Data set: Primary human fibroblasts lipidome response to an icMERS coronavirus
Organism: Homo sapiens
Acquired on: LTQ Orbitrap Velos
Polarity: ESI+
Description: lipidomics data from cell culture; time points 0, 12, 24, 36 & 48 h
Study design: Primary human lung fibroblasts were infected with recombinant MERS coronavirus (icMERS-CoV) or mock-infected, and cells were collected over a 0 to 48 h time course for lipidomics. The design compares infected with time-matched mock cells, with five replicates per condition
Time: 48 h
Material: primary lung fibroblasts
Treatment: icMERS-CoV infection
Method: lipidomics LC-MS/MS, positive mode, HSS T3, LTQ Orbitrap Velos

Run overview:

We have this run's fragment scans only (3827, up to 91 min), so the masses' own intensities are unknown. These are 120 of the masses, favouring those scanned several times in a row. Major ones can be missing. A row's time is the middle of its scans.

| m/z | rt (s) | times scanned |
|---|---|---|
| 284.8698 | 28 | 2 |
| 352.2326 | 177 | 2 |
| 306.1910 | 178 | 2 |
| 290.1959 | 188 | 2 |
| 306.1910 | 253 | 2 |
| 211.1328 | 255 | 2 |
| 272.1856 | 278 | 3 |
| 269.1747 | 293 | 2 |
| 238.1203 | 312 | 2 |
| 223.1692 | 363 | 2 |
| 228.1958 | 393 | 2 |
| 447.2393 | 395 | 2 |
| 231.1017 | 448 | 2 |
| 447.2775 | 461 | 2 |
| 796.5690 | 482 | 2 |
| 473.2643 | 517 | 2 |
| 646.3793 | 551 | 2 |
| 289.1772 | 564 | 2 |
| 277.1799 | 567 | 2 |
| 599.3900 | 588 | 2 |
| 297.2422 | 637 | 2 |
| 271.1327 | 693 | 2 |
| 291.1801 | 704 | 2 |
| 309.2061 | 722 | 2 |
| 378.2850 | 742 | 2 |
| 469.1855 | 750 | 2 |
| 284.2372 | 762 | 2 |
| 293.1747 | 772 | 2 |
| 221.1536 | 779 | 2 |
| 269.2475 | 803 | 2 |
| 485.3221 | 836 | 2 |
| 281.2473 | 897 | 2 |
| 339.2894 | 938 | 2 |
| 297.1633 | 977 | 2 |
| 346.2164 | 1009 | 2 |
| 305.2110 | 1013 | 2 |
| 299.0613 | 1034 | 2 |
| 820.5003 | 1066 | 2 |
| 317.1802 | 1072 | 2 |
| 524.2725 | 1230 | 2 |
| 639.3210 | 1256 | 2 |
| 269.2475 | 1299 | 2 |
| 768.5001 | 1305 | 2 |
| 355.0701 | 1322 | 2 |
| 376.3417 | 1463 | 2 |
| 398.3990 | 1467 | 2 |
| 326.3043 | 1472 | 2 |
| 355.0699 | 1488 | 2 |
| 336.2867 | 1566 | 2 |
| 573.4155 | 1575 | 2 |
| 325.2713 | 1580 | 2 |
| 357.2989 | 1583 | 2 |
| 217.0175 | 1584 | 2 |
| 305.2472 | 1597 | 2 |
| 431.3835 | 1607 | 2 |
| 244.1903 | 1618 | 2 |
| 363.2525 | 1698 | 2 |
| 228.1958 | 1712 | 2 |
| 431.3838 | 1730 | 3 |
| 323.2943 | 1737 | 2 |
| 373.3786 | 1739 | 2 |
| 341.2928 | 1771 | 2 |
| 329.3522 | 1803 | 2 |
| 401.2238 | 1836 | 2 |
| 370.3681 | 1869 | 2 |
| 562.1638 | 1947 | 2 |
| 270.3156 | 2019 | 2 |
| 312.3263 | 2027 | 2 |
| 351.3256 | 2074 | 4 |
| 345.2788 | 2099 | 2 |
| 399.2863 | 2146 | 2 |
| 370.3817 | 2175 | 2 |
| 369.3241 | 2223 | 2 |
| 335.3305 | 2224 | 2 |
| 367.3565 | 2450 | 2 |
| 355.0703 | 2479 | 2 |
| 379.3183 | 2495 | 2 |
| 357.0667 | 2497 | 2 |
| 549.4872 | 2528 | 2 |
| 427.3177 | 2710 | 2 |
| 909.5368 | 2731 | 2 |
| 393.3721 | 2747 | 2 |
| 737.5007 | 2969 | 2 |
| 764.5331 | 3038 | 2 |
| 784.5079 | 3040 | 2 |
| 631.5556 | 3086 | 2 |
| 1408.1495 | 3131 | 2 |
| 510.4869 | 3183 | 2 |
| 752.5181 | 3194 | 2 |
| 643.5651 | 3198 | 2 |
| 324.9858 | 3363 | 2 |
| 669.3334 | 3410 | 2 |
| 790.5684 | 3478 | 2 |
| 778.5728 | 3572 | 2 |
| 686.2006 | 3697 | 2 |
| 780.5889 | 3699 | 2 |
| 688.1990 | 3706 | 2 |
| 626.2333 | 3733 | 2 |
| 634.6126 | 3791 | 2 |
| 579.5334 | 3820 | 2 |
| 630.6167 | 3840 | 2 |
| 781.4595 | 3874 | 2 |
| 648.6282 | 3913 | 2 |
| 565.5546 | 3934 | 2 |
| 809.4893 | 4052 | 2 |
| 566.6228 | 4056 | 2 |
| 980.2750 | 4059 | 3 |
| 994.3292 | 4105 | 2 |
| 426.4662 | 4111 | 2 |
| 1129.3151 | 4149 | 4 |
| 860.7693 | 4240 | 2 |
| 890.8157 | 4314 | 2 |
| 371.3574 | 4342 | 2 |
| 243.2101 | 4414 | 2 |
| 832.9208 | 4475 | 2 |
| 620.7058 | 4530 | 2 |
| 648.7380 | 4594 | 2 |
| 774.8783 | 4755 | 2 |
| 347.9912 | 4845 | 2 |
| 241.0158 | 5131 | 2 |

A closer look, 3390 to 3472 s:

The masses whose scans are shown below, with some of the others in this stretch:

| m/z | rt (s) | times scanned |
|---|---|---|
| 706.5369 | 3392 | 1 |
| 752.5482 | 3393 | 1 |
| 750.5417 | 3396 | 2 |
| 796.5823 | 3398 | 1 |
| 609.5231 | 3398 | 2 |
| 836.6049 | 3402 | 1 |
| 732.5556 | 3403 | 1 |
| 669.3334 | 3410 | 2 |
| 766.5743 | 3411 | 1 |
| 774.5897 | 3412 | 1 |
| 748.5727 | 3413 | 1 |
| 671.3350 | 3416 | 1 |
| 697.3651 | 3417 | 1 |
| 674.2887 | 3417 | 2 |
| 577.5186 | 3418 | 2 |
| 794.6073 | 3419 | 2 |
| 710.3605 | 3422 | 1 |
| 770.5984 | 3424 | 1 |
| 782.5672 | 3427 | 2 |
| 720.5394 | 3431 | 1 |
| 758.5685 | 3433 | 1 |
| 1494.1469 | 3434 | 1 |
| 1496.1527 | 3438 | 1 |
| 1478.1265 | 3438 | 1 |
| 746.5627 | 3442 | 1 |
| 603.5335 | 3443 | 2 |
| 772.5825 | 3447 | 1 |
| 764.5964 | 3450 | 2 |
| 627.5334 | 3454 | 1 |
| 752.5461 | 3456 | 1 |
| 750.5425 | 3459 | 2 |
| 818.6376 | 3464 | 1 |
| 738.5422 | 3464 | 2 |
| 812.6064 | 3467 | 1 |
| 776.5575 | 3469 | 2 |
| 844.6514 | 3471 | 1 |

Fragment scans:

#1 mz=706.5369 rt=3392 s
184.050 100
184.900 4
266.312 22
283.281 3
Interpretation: Ion formula probably C38H77NO8P+. Confidence 0.74.

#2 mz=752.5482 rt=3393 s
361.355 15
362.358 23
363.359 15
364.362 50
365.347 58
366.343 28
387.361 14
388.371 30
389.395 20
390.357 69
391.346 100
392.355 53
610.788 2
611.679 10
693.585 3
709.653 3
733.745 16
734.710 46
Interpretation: Ion formula probably C43H77NO7P+. What was isolated is the M+2 isotope of that ion.

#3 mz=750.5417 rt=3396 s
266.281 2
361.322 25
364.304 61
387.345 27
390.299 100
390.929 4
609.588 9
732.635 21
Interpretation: The ion is C43H77NO7P+. Confidence 0.96. Class: Glycerophospholipids. This scan alone may not settle the call.
Peak formulas, by exact mass:
  387.345 = C23H47O4+
  390.299 = C24H40NO3+

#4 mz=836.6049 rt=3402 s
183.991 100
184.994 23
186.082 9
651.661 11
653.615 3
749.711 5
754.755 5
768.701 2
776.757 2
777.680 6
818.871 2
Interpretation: Ion formula probably C48H85NO8P+. What was isolated is the M+2 isotope of that ion.

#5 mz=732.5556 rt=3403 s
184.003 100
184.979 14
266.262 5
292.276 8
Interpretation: Tentative formulas, best first: C40H79NO8P+, score 0.19.

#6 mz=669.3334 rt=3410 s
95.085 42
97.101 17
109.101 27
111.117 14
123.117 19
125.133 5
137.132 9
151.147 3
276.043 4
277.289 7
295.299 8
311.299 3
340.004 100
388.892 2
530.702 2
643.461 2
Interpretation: By mass alone: 137.132 C10H17+, 125.133 C9H17+, 123.117 C9H15+, 111.117 C8H15+, 109.101 C8H13+, 97.101 C7H13+, 95.085 C7H11+.

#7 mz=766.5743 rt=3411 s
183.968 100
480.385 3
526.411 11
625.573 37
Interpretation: Ion formula probably C44H81NO7P+. Much of the strong signal is not assigned to this ion.

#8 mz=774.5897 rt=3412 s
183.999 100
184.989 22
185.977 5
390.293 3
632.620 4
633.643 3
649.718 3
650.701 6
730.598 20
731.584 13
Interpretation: Neutral losses: HNCO to 731.584, CO2 to 730.598.

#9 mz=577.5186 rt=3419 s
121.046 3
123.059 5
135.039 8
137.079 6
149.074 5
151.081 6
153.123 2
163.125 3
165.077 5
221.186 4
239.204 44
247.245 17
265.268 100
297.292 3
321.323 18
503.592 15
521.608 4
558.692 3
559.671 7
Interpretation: The ion is C37H69O4+. This scan alone may not settle the call.

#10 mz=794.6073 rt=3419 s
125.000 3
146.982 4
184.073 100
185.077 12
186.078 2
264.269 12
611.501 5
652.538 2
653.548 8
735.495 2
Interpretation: Ion C46H85NO7P+, likely [M+H]+ of C46H84NO7P; structure open. Confidence 0.81.
Peak formulas, by exact mass:
  184.073 = C5H15NO4P+
  264.269 = C18H34N+

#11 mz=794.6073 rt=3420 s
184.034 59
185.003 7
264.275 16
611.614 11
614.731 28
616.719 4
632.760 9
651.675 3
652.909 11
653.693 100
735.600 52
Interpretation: The ion is C46H85NO7P+. This scan alone may not settle the call. Much of the strong signal is not assigned to this ion.

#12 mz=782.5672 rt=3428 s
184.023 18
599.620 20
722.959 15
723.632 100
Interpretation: Ion formula probably C44H81NO8P+. Much of the strong signal is not assigned to this ion.

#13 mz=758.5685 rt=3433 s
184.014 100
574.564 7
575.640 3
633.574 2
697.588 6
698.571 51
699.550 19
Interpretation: Ion formula probably C42H81NO8P+. Confidence 0.86. Class: Glycerophospholipids. This scan alone may not settle the call.

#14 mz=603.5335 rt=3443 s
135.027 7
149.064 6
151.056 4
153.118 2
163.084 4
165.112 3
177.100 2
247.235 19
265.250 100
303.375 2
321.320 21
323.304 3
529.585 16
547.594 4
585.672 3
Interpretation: Ion formula probably C39H71O4+.

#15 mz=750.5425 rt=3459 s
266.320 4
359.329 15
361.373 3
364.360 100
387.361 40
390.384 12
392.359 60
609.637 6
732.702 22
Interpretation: The ion is C43H77NO7P+. This scan alone may not settle the call.

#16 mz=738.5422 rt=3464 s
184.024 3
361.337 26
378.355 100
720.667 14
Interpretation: The ion is C42H77NO7P+. This scan alone may not settle the call. Much of the strong signal is not assigned to this ion.

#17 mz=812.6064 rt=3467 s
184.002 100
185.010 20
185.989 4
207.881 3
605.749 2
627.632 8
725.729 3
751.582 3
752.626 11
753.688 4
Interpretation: Ion formula probably C46H85NO8P+. What was isolated is the M+2 isotope of that ion.

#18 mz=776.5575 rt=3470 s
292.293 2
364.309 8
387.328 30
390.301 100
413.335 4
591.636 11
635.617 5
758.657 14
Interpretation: The ion is C45H79NO7P+. Confidence 0.98. Class: Glycerophospholipids. This scan alone may not settle the call.
Peak formulas, by exact mass:
  390.301 = C24H40NO3+

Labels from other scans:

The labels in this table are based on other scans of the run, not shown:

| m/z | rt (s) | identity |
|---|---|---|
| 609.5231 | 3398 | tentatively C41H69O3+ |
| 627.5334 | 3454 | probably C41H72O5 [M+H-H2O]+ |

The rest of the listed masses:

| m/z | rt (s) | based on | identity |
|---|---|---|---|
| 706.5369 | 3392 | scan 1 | tentatively C38H77NO8P+ |
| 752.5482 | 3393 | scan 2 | perhaps an isotope peak of C43H77NO7P+ |
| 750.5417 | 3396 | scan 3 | probably C43H77NO7P+ |
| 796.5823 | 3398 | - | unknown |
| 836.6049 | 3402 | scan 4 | perhaps an isotope peak of C48H85NO8P+ |
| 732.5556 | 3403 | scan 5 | unknown |
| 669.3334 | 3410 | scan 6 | unknown |
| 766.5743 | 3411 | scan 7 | tentatively C44H81NO7P+ (the spectrum may be mixed) |
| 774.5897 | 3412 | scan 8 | unknown |
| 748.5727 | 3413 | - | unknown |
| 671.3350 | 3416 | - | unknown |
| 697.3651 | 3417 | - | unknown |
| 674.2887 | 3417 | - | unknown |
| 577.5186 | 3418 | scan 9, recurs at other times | probably C37H69O4+ (perhaps background, or a peak's tail) |
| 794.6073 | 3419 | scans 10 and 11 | probably C46H84NO7P [M+H]+ |
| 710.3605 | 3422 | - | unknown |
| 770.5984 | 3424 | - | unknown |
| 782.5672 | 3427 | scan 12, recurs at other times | tentatively C44H81NO8P+ (the spectrum may be mixed) (perhaps background, or a peak's tail) |
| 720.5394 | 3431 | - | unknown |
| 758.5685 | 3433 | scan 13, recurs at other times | tentatively C42H81NO8P+ (perhaps background, or a peak's tail) |
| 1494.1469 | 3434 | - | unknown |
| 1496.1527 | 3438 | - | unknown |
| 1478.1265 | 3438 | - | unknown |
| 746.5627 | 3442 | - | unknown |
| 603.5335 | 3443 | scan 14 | tentatively C39H71O4+ |
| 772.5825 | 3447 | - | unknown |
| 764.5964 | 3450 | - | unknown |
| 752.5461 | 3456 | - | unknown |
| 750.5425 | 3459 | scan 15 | probably C43H77NO7P+ |
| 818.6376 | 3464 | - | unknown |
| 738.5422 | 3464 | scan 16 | probably C42H77NO7P+ (the spectrum may be mixed) |
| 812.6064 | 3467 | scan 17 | perhaps an isotope peak of C46H85NO8P+ |
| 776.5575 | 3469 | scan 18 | probably C45H79NO7P+ |
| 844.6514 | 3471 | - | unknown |